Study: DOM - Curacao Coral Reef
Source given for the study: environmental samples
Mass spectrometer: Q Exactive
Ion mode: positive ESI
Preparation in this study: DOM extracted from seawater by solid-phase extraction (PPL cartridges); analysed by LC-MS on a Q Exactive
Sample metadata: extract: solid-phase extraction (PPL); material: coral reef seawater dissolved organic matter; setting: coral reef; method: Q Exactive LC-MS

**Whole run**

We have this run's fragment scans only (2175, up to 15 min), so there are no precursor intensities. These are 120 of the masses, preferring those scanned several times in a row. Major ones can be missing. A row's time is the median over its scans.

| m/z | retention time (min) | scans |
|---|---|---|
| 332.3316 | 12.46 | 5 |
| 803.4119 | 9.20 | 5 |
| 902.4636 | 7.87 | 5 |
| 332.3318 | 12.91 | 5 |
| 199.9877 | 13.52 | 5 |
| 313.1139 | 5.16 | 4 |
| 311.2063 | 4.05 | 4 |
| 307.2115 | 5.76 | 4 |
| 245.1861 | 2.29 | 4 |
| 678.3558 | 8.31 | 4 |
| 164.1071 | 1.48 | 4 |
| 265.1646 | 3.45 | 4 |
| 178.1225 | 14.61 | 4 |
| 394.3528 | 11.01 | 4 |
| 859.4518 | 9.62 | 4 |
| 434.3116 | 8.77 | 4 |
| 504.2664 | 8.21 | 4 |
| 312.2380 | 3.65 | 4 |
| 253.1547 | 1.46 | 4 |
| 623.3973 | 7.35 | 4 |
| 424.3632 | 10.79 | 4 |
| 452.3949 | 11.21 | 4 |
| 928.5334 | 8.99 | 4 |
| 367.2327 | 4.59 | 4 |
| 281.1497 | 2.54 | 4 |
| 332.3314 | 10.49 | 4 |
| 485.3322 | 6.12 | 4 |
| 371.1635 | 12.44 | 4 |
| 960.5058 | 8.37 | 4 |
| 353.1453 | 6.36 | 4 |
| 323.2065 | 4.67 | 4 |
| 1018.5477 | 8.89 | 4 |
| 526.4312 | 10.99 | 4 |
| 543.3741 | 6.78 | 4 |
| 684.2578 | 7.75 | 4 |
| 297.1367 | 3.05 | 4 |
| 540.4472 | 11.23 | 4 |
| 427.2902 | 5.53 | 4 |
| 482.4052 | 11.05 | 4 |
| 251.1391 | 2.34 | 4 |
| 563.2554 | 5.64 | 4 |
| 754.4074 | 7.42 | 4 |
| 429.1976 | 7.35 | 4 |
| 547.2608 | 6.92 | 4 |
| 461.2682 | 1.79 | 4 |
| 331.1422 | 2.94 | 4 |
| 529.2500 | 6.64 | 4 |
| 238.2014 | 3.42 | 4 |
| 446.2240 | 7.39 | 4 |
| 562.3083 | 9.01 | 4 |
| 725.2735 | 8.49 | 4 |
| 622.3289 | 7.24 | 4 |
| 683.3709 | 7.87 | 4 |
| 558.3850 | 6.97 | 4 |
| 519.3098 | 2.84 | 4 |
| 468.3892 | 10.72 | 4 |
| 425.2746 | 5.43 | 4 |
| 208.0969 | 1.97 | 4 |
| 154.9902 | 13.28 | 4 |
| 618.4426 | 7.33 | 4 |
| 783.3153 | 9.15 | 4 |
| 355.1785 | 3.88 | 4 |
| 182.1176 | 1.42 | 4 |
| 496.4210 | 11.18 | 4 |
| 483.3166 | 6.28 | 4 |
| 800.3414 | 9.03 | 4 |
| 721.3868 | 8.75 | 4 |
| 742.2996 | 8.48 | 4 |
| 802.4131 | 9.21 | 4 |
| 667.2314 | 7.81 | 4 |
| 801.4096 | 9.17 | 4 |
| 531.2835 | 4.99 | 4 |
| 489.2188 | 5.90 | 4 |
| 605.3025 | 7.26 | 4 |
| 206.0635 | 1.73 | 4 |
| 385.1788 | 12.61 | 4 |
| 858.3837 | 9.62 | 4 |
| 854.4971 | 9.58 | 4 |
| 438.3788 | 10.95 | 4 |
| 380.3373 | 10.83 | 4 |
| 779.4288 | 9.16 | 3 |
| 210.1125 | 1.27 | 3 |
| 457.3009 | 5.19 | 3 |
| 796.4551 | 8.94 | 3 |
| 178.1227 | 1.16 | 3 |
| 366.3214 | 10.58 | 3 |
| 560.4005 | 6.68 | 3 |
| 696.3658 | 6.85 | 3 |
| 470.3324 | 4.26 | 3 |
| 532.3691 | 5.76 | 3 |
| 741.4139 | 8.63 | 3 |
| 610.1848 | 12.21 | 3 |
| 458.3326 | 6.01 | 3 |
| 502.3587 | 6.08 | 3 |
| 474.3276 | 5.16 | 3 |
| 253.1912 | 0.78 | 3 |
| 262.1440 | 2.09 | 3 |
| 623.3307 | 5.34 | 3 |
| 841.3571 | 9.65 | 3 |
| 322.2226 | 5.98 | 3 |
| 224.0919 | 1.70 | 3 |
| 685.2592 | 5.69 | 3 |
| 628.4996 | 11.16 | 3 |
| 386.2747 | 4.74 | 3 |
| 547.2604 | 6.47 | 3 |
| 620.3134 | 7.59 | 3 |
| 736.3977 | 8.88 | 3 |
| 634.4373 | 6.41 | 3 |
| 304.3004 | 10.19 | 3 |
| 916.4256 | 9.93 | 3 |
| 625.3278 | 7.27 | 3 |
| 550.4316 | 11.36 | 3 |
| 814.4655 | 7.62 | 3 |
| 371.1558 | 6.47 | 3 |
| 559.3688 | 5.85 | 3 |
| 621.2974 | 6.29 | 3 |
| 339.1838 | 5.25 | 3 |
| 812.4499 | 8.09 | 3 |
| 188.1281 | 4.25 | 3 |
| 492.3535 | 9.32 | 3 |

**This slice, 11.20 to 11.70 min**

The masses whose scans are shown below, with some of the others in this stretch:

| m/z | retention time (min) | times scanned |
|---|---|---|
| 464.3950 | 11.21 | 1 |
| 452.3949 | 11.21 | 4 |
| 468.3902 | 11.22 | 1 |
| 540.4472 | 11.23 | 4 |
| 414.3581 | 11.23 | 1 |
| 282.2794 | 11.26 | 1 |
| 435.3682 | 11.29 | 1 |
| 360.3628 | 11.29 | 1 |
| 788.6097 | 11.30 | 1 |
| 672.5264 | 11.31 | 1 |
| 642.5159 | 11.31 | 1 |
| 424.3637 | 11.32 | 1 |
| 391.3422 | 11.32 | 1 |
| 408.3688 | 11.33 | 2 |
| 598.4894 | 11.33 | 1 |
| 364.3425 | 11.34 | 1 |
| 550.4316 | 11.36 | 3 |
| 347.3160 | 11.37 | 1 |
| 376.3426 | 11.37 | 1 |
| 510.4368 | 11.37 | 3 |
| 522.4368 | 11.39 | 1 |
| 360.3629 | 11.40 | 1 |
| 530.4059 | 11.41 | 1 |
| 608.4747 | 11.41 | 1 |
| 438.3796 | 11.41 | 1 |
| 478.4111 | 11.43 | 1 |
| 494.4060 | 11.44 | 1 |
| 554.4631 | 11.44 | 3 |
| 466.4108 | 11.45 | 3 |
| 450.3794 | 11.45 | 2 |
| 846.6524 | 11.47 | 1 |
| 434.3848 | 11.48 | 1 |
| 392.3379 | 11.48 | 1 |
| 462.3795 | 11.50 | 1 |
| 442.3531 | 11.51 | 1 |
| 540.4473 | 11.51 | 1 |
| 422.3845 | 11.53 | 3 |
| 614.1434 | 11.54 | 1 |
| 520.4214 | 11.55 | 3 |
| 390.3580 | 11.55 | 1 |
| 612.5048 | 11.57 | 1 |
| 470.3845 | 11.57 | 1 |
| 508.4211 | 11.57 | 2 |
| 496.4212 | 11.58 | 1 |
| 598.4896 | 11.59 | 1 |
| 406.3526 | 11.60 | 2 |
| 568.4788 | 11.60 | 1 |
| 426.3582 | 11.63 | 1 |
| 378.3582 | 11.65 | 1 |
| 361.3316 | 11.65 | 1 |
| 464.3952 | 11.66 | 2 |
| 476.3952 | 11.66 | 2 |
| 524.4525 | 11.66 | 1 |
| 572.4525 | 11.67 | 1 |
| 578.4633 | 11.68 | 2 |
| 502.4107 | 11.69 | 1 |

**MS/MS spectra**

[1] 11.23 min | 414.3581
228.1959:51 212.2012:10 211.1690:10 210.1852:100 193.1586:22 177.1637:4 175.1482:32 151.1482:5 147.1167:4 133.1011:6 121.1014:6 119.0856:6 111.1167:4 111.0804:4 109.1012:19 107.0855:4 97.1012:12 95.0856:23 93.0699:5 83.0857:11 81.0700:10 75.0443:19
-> Ion formula probably C24H48NO4+. Estimated probability 0.85.
Peak formulas, by exact mass: 75.0443 C3H7O2+; 81.0700 C6H9+; 83.0857 C6H11+; 93.0699 C7H9+; 95.0856 C7H11+; 97.1012 C7H13+; 107.0855 C8H11+; 109.1012 C8H13+; 111.0804 C7H11O+; 119.0856 C9H11+; 121.1014 C9H13+; 133.1011 C10H13+; 147.1167 C11H15+; 151.1482 C11H19+; 175.1482 C13H19+; 177.1637 C13H21+; 193.1586 C13H21O+; 210.1852 C13H24NO+; 211.1690 C13H23O2+; 212.2012 C13H26NO+; 228.1959 C13H26NO2+

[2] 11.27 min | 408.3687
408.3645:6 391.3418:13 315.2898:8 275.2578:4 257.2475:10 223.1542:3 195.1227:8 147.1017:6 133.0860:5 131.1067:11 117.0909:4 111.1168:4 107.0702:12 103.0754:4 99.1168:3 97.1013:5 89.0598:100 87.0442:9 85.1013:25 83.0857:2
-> Likely formula C22H46O5 ([M+NH4]+, ion C22H50NO5+). Estimated probability 0.99. Class: Organooxygen compounds.
Chance of each structure for C22H46O5 [M+NH4]+: CCCCCCCCCCCCOCCOCCOCC(C)OCC(C)O (in silico), p=0.05; 2-[2-[2-(2-tetradecoxyethoxy)ethoxy]ethoxy]ethanol, CCCCCCCCCCCCCCOCCOCCOCCOCCO, p=0.05; something else, p=0.90
Peak formulas, by exact mass: 85.1013 C6H13+; 87.0442 C4H7O2+; 97.1013 C7H13+; 107.0702 C4H11O3+; 131.1067 C7H15O2+; 147.1017 C7H15O3+; 195.1227 C8H19O5+; 315.2898 C19H39O3+; 391.3418 C22H47O5+ (NH3 lost); 408.3645 precursor

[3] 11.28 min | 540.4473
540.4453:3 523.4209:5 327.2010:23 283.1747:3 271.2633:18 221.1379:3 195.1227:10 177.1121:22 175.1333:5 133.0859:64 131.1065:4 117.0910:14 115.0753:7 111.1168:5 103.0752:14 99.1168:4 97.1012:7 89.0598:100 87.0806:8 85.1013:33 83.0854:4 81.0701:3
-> Likely formula C28H58O8 ([M+NH4]+, ion C28H62NO8+). Estimated probability 0.95. Class: Organooxygen compounds.
Chance of each structure for C28H58O8 [M+NH4]+: CCCCCCCCCCCCCCOCCOCCOCCOCCOCCOCCOCCO, p=0.52; something else, p=0.48
Peak formulas, by exact mass: 85.1013 C6H13+; 87.0806 C5H11O+; 97.1012 C7H13+; 99.1168 C7H15+; 103.0752 C5H11O2+; 111.1168 C8H15+; 115.0753 C6H11O2+; 117.0910 C6H13O2+; 175.1333 C9H19O3+; 195.1227 C8H19O5+; 271.2633 C17H35O2+; 327.2010 C14H31O8+; 523.4209 C28H59O8+ (NH3 lost); 540.4453 precursor

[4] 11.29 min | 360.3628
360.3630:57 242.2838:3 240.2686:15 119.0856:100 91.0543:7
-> Ion formula C25H46N+; adduct and structure open. Estimated probability 1.00. Class: Benzene and substituted derivatives.
Peak formulas, by exact mass: 91.0543 C7H7+; 119.0856 C9H11+; 240.2686 C16H34N+; 360.3630 precursor

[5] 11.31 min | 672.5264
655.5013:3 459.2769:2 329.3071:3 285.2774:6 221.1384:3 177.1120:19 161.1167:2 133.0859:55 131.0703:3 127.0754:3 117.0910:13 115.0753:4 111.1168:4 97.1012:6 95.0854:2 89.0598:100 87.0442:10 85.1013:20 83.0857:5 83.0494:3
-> Likely formula C34H70O11 ([M+NH4]+, ion C34H74NO11+). Estimated probability 0.97. Class: Organooxygen compounds.
Chance of each structure for C34H70O11 [M+NH4]+: CCCCCCCCCCCCCCOCCOCCOCCOCCOCCOCCOCCOCCOCCOCCO, p=0.50; something else, p=0.50
Peak formulas, by exact mass: 83.0857 C6H11+; 85.1013 C6H13+; 87.0442 C4H7O2+; 89.0598 C4H9O2+; 97.1012 C7H13+; 115.0753 C6H11O2+; 117.0910 C6H13O2+; 133.0859 C6H13O3+; 177.1120 C8H17O4+

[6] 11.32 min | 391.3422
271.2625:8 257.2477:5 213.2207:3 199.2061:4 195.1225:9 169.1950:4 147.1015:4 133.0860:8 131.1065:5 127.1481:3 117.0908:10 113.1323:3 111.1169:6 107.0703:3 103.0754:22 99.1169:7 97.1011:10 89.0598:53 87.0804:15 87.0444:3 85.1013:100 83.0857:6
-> Appears at about the same time as scan 2, and together they fit one molecule, C22H46O5, as [M+NH4]+ there and [M+H]+ here. So this ion is probably C22H47O5+.
Peak formulas, by exact mass: 83.0857 C6H11+; 85.1013 C6H13+; 87.0804 C5H11O+; 97.1011 C7H13+; 99.1169 C7H15+; 103.0754 C5H11O2+; 111.1169 C8H15+; 117.0908 C6H13O2+; 131.1065 C7H15O2+; 195.1225 C8H19O5+; 257.2477 C16H33O2+; 271.2625 C17H35O2+

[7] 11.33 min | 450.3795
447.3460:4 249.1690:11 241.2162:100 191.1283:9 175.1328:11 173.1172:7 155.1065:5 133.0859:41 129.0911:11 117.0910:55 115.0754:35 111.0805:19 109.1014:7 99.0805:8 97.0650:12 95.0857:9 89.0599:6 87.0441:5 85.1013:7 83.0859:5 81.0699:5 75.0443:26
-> Likely formula C24H48O6 ([M+NH4]+, ion C24H52NO6+). Estimated probability 0.88.
Peak formulas, by exact mass: 75.0443 C3H7O2+; 81.0699 C6H9+; 83.0859 C6H11+; 85.1013 C6H13+; 87.0441 C4H7O2+; 95.0857 C7H11+; 97.0650 C6H9O+; 99.0805 C6H11O+; 109.1014 C8H13+; 111.0805 C7H11O+; 115.0754 C6H11O2+; 117.0910 C6H13O2+; 129.0911 C7H13O2+; 155.1065 C9H15O2+; 173.1172 C9H17O3+; 175.1328 C9H19O3+; 191.1283 C9H19O4+; 241.2162 C15H29O2+; 249.1690 C12H25O5+

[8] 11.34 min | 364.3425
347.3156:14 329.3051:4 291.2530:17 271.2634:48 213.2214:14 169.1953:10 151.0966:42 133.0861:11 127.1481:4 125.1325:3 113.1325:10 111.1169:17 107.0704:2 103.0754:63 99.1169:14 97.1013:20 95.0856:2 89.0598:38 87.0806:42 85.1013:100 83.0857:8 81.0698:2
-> Likely formula C20H42O4 ([M+NH4]+, ion C20H46NO4+). Estimated probability 0.90. Class: Organooxygen compounds.
Chance of each structure for C20H42O4 [M+NH4]+: 2-[2-(2-tetradecoxyethoxy)ethoxy]ethanol, CCCCCCCCCCCCCCOCCOCCOCCO, p=0.10; CCCCCCCCCCCCOCCOCC(C)OCC(C)O (in silico), p=0.06; something else, p=0.84
Peak formulas, by exact mass: 83.0857 C6H11+; 85.1013 C6H13+; 87.0806 C5H11O+; 97.1013 C7H13+; 99.1169 C7H15+; 103.0754 C5H11O2+; 111.1169 C8H15+; 113.1325 C8H17+; 151.0966 C6H15O4+; 169.1953 C12H25+; 271.2634 C17H35O2+; 291.2530 C16H35O4+ (C4H11N lost); 329.3051 C20H41O3+ (H2O + NH3 lost); 347.3156 C20H43O4+ (NH3 lost)

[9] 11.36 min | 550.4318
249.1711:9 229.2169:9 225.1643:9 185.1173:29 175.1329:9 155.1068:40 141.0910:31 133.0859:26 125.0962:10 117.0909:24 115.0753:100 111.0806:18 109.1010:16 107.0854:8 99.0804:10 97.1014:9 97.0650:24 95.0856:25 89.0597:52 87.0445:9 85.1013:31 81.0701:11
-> Ion formula C29H60NO8+; adduct and structure open. Another ion of the same compound would help confirm this. Estimated probability 0.95.
Peak formulas, by exact mass: 81.0701 C6H9+; 85.1013 C6H13+; 87.0445 C4H7O2+; 95.0856 C7H11+; 97.0650 C6H9O+; 97.1014 C7H13+; 99.0804 C6H11O+; 107.0854 C8H11+; 109.1010 C8H13+; 111.0806 C7H11O+; 115.0753 C6H11O2+; 117.0909 C6H13O2+; 125.0962 C8H13O+; 141.0910 C8H13O2+; 155.1068 C9H15O2+; 175.1329 C9H19O3+; 185.1173 C10H17O3+; 225.1643 C17H21+; 229.2169 C14H29O2+

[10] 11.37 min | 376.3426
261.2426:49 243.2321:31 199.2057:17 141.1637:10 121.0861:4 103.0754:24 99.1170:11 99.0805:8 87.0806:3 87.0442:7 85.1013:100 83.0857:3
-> Likely formula C21H42O4 ([M+NH4]+, ion C21H46NO4+). Estimated probability 0.86.
Peak formulas, by exact mass: 85.1013 C6H13+; 87.0442 C4H7O2+; 99.0805 C6H11O+; 99.1170 C7H15+; 103.0754 C5H11O2+; 141.1637 C10H21+; 199.2057 C13H27O+; 243.2321 C15H31O2+; 261.2426 C15H33O3+

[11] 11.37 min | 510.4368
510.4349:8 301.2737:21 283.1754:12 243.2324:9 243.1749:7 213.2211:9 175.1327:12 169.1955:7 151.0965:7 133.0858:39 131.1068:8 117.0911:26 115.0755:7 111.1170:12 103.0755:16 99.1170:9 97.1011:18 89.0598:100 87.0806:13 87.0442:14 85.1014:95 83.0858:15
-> [M+NH4]+ of C27H56O7; a weak lead is CCCCCCCCCCCCCCCOCCOCCOCCOCCOCCOCCO or something close to it. Estimated probability 0.52. Class: Organooxygen compounds.
Peak formulas, by exact mass: 83.0858 C6H11+; 85.1014 C6H13+; 87.0442 C4H7O2+; 87.0806 C5H11O+; 97.1011 C7H13+; 99.1170 C7H15+; 103.0755 C5H11O2+; 111.1170 C8H15+; 115.0755 C6H11O2+; 117.0911 C6H13O2+; 131.1068 C7H15O2+; 151.0965 C6H15O4+; 169.1955 C12H25+; 175.1327 C9H19O3+; 213.2211 C14H29O+; 243.1749 C17H23O+; 243.2324 C15H31O2+; 283.1754 C12H27O7+; 510.4349 precursor

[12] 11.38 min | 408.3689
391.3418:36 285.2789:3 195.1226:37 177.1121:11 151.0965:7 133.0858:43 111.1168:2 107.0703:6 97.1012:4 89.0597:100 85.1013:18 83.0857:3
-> [M+NH4]+ of C22H46O5; a weak lead is 2-[2-[2-(2-tetradecoxyethoxy)ethoxy]ethoxy]ethanol, CCCCCCCCCCCCCCOCCOCCOCCOCCO or something close to it. Estimated probability 0.69. Class: Organooxygen compounds.
Peak formulas, by exact mass: 85.1013 C6H13+; 107.0703 C4H11O3+; 151.0965 C6H15O4+; 195.1226 C8H19O5+; 391.3418 C22H47O5+ (NH3 lost)

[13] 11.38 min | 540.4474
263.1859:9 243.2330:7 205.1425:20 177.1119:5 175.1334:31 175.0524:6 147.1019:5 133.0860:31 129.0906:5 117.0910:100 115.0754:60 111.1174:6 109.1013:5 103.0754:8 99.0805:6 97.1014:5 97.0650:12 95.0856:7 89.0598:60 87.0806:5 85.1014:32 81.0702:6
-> Likely formula C28H58O8 ([M+NH4]+, ion C28H62NO8+). Estimated probability 0.74. Class: Organooxygen compounds.
Chance of each structure for C28H58O8 [M+NH4]+: CCCCCCCCCCCCCCOCCOCCOCCOCCOCCOCCOCCO, p=0.44; CCCCCCCCOCCOCCOCCOCCOCCOCCOCCOCCCCCC, p=0.05; CCCCCCCCCCCCOCCOCCOCCOCCOCCOCCOCCOCC, p=0.03; CCCCCCCOCCOCCOCCOCCOCCOCCOCCOCCCCCCC, p=0.03; something else, p=0.45
Peak formulas, by exact mass: 81.0702 C6H9+; 85.1014 C6H13+; 87.0806 C5H11O+; 95.0856 C7H11+; 97.0650 C6H9O+; 97.1014 C7H13+; 99.0805 C6H11O+; 103.0754 C5H11O2+; 109.1013 C8H13+; 111.1174 C8H15+; 115.0754 C6H11O2+; 117.0910 C6H13O2+; 129.0906 C7H13O2+; 147.1019 C7H15O3+; 175.1334 C9H19O3+; 205.1425 C10H21O4+; 263.1859 C13H27O5+

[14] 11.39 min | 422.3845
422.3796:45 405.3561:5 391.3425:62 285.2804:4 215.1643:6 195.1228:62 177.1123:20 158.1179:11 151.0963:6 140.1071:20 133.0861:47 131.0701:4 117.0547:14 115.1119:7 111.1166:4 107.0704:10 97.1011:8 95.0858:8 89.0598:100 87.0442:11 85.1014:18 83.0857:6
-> Ion formula probably C23H52NO5+. Estimated probability 0.63.
Chance of each structure for C23H48O5 [M+NH4]+: 2-[2-[2-(2-pentadecoxyethoxy)ethoxy]ethoxy]ethanol, CCCCCCCCCCCCCCCOCCOCCOCCOCCO, p=0.37; something else, p=0.63
Peak formulas, by exact mass: 83.0857 C6H11+; 85.1014 C6H13+; 87.0442 C4H7O2+; 95.0858 C7H11+; 97.1011 C7H13+; 107.0704 C4H11O3+; 115.1119 C7H15O+; 117.0547 C5H9O3+; 131.0701 C6H11O3+; 151.0963 C6H15O4+; 158.1179 C8H16NO2+; 195.1228 C8H19O5+; 215.1643 C12H23O3+; 391.3425 C22H47O5+ (CH5N lost); 405.3561 C23H49O5+ (NH3 lost); 422.3796 precursor

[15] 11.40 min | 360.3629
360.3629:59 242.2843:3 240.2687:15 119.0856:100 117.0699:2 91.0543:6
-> Ion formula C25H46N+; adduct and structure open. Estimated probability 1.00. Class: Benzene and substituted derivatives.
Peak formulas, by exact mass: 91.0543 C7H7+; 119.0856 C9H11+; 240.2687 C16H34N+; 360.3629 precursor

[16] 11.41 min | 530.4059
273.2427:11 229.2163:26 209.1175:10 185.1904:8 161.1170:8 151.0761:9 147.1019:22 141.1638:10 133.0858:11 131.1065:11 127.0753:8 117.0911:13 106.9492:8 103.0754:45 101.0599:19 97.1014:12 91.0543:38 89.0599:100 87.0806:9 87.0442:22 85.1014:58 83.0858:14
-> Likely formula C29H52O7 ([M+NH4]+, ion C29H56NO7+). Estimated probability 0.96. Class: Benzene and substituted derivatives.
Peak formulas, by exact mass: 83.0858 C6H11+; 85.1014 C6H13+; 87.0442 C4H7O2+; 87.0806 C5H11O+; 91.0543 C7H7+; 97.1014 C7H13+; 101.0599 C5H9O2+; 103.0754 C5H11O2+; 117.0911 C6H13O2+; 127.0753 C7H11O2+; 131.1065 C7H15O2+; 141.1638 C10H21+; 147.1019 C7H15O3+; 151.0761 C9H11O2+; 161.1170 C8H17O3+; 185.1904 C12H25O+; 209.1175 C12H17O3+; 229.2163 C14H29O2+; 273.2427 C16H33O3+

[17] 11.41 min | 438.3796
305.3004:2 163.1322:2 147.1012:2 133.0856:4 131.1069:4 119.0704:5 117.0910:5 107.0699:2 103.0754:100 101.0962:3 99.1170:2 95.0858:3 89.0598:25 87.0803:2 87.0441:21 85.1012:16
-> Small ions: 119.0704 C5H11O3+, 117.0910 C6H13O2+, 103.0754 C5H11O2+, 89.0598 C4H9O2+, 87.0441 C4H7O2+, 85.1012 C6H13+. No formula scored well. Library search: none.

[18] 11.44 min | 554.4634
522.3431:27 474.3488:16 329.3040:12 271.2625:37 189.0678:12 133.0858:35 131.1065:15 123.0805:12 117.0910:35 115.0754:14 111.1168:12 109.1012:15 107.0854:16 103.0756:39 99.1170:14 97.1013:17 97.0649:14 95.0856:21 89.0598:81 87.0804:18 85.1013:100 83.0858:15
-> Likely formula C29H60O8 ([M+NH4]+, ion C29H64NO8+). Estimated probability 0.91. Class: Organooxygen compounds. A better scan would help confirm this.
Chance of each structure for C29H60O8 [M+NH4]+: CCCCCCCCCCCCOCCOCCOCCOCCOCCOCCOCCOC(C)C, p=0.27; CCCCCCCCCCCCOCCOCCOCCOCCOCCOCCOCCOCCC (in silico), p=0.05; something else, p=0.68
Peak formulas, by exact mass: 83.0858 C6H11+; 85.1013 C6H13+; 87.0804 C5H11O+; 95.0856 C7H11+; 97.0649 C6H9O+; 97.1013 C7H13+; 99.1170 C7H15+; 103.0756 C5H11O2+; 107.0854 C8H11+; 109.1012 C8H13+; 111.1168 C8H15+; 115.0754 C6H11O2+; 117.0910 C6H13O2+; 123.0805 C8H11O+; 131.1065 C7H15O2+; 271.2625 C17H35O2+

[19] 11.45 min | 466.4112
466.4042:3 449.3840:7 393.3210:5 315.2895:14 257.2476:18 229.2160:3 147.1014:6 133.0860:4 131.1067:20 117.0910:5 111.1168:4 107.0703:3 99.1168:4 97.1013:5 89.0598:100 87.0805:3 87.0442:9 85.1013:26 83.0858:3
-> Likely formula C25H52O6 ([M+NH4]+, ion C25H56NO6+). Estimated probability 0.96. Class: Organooxygen compounds.
Chance of each structure for C25H52O6 [M+NH4]+: CCCCCCCCCCCCOCCOCCOCC(C)OCC(C)OCC(C)O (in silico), p=0.11; CCCCCCCCCCCCOCC(C)OCC(C)OCC(C)OCCOCCO, p=0.06; something else, p=0.83
Peak formulas, by exact mass: 85.1013 C6H13+; 87.0442 C4H7O2+; 97.1013 C7H13+; 99.1168 C7H15+; 117.0910 C6H13O2+; 131.1067 C7H15O2+; 147.1014 C7H15O3+; 393.3210 C21H45O6+ (C4H11N lost); 449.3840 C25H53O6+ (NH3 lost)

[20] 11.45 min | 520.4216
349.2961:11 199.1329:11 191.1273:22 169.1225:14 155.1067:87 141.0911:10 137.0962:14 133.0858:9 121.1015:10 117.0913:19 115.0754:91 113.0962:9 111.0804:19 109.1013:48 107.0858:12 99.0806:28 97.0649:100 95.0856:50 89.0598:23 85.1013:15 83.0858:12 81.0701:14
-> Likely formula C28H54O7 ([M+NH4]+, ion C28H58NO7+). Estimated probability 0.94.
Peak formulas, by exact mass: 81.0701 C6H9+; 83.0858 C6H11+; 85.1013 C6H13+; 95.0856 C7H11+; 97.0649 C6H9O+; 99.0806 C6H11O+; 107.0858 C8H11+; 109.1013 C8H13+; 111.0804 C7H11O+; 113.0962 C7H13O+; 115.0754 C6H11O2+; 117.0913 C6H13O2+; 121.1015 C9H13+; 137.0962 C9H13O+; 141.0911 C8H13O2+; 155.1067 C9H15O2+; 169.1225 C10H17O2+; 191.1273 C9H19O4+; 199.1329 C11H19O3+; 349.2961 C19H41O5+

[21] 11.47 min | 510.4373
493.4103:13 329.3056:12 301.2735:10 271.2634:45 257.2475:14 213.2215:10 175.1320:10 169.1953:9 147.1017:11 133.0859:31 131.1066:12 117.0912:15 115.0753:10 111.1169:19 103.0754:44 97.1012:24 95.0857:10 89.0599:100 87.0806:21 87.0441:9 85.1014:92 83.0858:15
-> Likely formula C27H56O7 ([M+NH4]+, ion C27H60NO7+). Estimated probability 0.98. Class: Organooxygen compounds.
Peak formulas, by exact mass: 83.0858 C6H11+; 85.1014 C6H13+; 87.0441 C4H7O2+; 87.0806 C5H11O+; 95.0857 C7H11+; 97.1012 C7H13+; 103.0754 C5H11O2+; 111.1169 C8H15+; 115.0753 C6H11O2+; 117.0912 C6H13O2+; 131.1066 C7H15O2+; 147.1017 C7H15O3+; 169.1953 C12H25+; 175.1320 C9H19O3+; 213.2215 C14H29O+; 257.2475 C16H33O2+; 271.2634 C17H35O2+; 493.4103 C27H57O7+ (NH3 lost)

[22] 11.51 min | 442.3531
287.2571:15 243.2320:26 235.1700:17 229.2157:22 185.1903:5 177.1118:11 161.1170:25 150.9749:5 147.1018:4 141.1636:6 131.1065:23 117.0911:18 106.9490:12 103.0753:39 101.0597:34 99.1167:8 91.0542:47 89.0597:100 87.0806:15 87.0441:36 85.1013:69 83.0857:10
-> Ion formula probably C25H48NO5+. Estimated probability 0.72.
Peak formulas, by exact mass: 83.0857 C6H11+; 85.1013 C6H13+; 87.0441 C4H7O2+; 87.0806 C5H11O+; 91.0542 C7H7+; 99.1167 C7H15+; 101.0597 C5H9O2+; 103.0753 C5H11O2+; 117.0911 C6H13O2+; 131.1065 C7H15O2+; 141.1636 C10H21+; 161.1170 C8H17O3+; 185.1903 C12H25O+; 229.2157 C14H29O2+; 235.1700 C15H23O2+; 243.2320 C15H31O2+; 287.2571 C17H35O3+

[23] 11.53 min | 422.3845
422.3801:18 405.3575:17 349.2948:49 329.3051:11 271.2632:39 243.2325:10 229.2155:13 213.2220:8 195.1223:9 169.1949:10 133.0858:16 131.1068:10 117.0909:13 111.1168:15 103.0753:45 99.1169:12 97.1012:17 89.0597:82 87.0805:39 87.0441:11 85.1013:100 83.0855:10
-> Likely formula C23H48O5 ([M+NH4]+, ion C23H52NO5+). Estimated probability 0.92. Class: Organooxygen compounds.
Chance of each structure for C23H48O5 [M+NH4]+: CCCCCCCCCCCCOCCOCC(C)OCC(C)OCC(C)O (in silico), p=0.17; something else, p=0.83
Peak formulas, by exact mass: 83.0855 C6H11+; 85.1013 C6H13+; 87.0441 C4H7O2+; 87.0805 C5H11O+; 97.1012 C7H13+; 99.1169 C7H15+; 103.0753 C5H11O2+; 111.1168 C8H15+; 117.0909 C6H13O2+; 131.1068 C7H15O2+; 169.1949 C12H25+; 195.1223 C8H19O5+; 213.2220 C14H29O+; 229.2155 C14H29O2+; 329.3051 C20H41O3+; 349.2948 C19H41O5+ (C4H11N lost); 405.3575 C23H49O5+ (NH3 lost); 422.3801 precursor

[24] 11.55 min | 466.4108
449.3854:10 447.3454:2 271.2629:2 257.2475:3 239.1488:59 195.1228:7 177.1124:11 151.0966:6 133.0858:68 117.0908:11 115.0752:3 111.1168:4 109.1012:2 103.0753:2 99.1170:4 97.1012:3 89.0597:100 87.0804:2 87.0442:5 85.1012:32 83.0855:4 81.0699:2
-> [M+NH4]+ of C25H52O6; a weak lead is CCCCCCCCCCCCCCCOCCOCCOCCOCCOCCO or something close to it. Estimated probability 0.53. Class: Organooxygen compounds.
Peak formulas, by exact mass: 83.0855 C6H11+; 85.1012 C6H13+; 87.0442 C4H7O2+; 111.1168 C8H15+; 117.0908 C6H13O2+; 151.0966 C6H15O4+; 195.1228 C8H19O5+; 239.1488 C10H23O6+

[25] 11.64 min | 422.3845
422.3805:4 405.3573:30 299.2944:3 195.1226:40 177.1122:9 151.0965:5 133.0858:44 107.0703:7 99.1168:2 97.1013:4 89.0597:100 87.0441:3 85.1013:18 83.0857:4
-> [M+NH4]+ of C23H48O5; a weak lead is 2-[2-[2-(2-pentadecoxyethoxy)ethoxy]ethoxy]ethanol, CCCCCCCCCCCCCCCOCCOCCOCCOCCO or something close to it. Estimated probability 0.52. Class: Organooxygen compounds.
Peak formulas, by exact mass: 83.0857 C6H11+; 85.1013 C6H13+; 97.1013 C7H13+; 107.0703 C4H11O3+; 151.0965 C6H15O4+; 195.1226 C8H19O5+; 405.3573 C23H49O5+ (NH3 lost); 422.3805 precursor

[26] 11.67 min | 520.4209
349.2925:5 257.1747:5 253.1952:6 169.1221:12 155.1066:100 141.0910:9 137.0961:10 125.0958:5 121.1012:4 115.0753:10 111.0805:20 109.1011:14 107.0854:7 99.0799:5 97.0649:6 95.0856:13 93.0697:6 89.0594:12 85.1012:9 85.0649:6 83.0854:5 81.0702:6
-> Likely formula C28H54O7 ([M+NH4]+, ion C28H58NO7+). Estimated probability 0.83.
Peak formulas, by exact mass: 81.0702 C6H9+; 83.0854 C6H11+; 85.0649 C5H9O+; 85.1012 C6H13+; 93.0697 C7H9+; 95.0856 C7H11+; 97.0649 C6H9O+; 99.0799 C6H11O+; 107.0854 C8H11+; 109.1011 C8H13+; 111.0805 C7H11O+; 115.0753 C6H11O2+; 121.1012 C9H13+; 125.0958 C8H13O+; 137.0961 C9H13O+; 141.0910 C8H13O2+; 155.1066 C9H15O2+; 169.1221 C10H17O2+; 253.1952 C19H25+; 257.1747 C14H25O4+

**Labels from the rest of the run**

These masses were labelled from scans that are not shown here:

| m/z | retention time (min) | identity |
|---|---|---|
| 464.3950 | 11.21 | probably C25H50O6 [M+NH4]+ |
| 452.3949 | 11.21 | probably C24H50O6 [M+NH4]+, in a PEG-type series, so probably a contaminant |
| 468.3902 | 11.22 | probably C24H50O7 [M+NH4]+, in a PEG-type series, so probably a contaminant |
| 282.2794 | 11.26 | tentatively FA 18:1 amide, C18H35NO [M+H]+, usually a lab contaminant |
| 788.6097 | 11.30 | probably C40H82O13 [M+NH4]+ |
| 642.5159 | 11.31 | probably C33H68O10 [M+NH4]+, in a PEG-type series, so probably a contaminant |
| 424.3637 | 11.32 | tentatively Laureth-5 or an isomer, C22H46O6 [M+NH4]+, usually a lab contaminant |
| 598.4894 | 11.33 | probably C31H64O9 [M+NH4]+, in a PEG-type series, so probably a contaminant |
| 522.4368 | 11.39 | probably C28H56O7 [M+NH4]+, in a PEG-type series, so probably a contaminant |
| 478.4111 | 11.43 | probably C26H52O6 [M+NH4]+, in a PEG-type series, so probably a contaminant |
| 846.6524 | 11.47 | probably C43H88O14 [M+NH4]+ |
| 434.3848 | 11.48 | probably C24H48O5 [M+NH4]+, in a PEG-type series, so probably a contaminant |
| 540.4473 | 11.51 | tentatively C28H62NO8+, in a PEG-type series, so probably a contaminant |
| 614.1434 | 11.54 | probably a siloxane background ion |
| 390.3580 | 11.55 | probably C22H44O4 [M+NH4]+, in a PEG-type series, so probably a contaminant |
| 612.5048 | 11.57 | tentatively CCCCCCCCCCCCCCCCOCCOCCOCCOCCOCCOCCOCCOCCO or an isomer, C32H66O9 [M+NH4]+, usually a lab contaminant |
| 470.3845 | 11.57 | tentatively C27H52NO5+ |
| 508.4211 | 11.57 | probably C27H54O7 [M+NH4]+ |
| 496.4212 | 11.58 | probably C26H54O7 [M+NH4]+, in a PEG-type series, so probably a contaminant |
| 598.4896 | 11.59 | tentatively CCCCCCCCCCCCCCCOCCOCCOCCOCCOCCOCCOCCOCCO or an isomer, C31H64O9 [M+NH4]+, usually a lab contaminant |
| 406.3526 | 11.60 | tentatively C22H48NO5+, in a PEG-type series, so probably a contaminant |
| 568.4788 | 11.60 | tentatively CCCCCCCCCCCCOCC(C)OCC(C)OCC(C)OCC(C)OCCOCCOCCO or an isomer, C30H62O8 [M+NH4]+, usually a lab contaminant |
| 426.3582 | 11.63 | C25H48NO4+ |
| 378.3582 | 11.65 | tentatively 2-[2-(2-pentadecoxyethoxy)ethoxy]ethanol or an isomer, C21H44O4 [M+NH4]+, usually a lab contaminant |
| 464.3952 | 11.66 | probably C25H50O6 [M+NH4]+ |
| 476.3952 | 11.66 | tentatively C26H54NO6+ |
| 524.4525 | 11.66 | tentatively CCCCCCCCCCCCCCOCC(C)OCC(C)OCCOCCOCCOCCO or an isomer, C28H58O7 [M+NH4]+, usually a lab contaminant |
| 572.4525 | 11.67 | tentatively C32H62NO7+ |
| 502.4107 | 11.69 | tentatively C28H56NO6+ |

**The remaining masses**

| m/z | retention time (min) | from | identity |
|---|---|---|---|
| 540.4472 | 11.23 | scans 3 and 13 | probably C28H58O8 [M+NH4]+, in a PEG-type series, so probably a contaminant |
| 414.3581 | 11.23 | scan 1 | tentatively C24H48NO4+ |
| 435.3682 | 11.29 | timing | probably [M+H]+ of the molecule that gives 452.3949 (C24H50O6), in a PEG-type series, so probably a contaminant |
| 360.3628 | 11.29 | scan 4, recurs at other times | C25H46N+ (perhaps background, or a peak's tail) |
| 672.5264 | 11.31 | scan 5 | probably C34H70O11 [M+NH4]+, in a PEG-type series, so probably a contaminant |
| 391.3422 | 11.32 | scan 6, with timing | probably [M+H]+ of the molecule that gives 408.3688 (C22H46O5), usually a lab contaminant |
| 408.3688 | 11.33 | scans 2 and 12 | tentatively 2-[2-[2-(2-tetradecoxyethoxy)ethoxy]ethoxy]ethanol or an isomer, C22H46O5 [M+NH4]+, usually a lab contaminant |
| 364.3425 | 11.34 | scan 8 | probably C20H42O4 [M+NH4]+, in a PEG-type series, so probably a contaminant |
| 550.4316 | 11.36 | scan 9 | probably C29H60NO8+ |
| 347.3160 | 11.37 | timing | probably [M+H]+ of the molecule that gives 364.3425 (C20H42O4), in a PEG-type series, so probably a contaminant |
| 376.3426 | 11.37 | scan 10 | probably C21H42O4 [M+NH4]+ |
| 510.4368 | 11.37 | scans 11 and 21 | tentatively CCCCCCCCCCCCCCCOCCOCCOCCOCCOCCOCCO or an isomer, C27H56O7 [M+NH4]+, usually a lab contaminant |
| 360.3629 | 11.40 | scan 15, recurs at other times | C25H46N+ (perhaps background, or a peak's tail) |
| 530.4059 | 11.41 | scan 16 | probably C29H52O7 [M+NH4]+ |
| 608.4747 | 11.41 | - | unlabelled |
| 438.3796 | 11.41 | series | likely a PEG-type polymer or detergent, in a series with steps of C2H4O |
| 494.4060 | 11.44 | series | likely a PEG-type polymer or detergent, in a series with steps of C2H4O |
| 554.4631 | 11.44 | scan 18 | probably C29H60O8 [M+NH4]+, in a PEG-type series, so probably a contaminant |
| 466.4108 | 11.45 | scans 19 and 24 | tentatively CCCCCCCCCCCCCCCOCCOCCOCCOCCOCCO or an isomer, C25H52O6 [M+NH4]+, usually a lab contaminant |
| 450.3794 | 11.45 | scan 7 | probably C24H48O6 [M+NH4]+, in a PEG-type series, so probably a contaminant |
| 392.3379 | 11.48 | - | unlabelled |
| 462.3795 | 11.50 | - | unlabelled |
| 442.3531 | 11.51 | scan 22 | tentatively C25H48NO5+ |
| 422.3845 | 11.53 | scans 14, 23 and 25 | tentatively 2-[2-[2-(2-pentadecoxyethoxy)ethoxy]ethoxy]ethanol or an isomer, C23H48O5 [M+NH4]+, usually a lab contaminant |
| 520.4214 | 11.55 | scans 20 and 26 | probably C28H54O7 [M+NH4]+ |
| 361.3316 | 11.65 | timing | probably [M+H]+ of the molecule that gives 378.3582 (tentatively 2-[2-(2-pentadecoxyethoxy)ethoxy]ethanol or an isomer), usually a lab contaminant |
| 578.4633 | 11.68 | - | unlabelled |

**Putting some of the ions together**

- At 11.21 min, 2 masses probably come from one molecule, C24H50O6, in a PEG-type series, so probably a contaminant: 452.3949 [M+NH4]+ and 435.3682 [M+H]+.
- At 11.33 min, 2 masses probably come from one molecule, tentatively 2-[2-[2-(2-tetradecoxyethoxy)ethoxy]ethoxy]ethanol or an isomer (C22H46O5), usually a lab contaminant: 408.3688 [M+NH4]+ and 391.3422 [M+H]+.
- At 11.34 min, 2 masses probably come from one molecule, C20H42O4, in a PEG-type series, so probably a contaminant: 364.3425 [M+NH4]+ and 347.3160 [M+H]+.
- At 11.65 min, 2 masses probably come from one molecule, tentatively 2-[2-(2-pentadecoxyethoxy)ethoxy]ethanol or an isomer (C21H44O4), usually a lab contaminant: 378.3582 [M+NH4]+ and 361.3316 [M+H]+.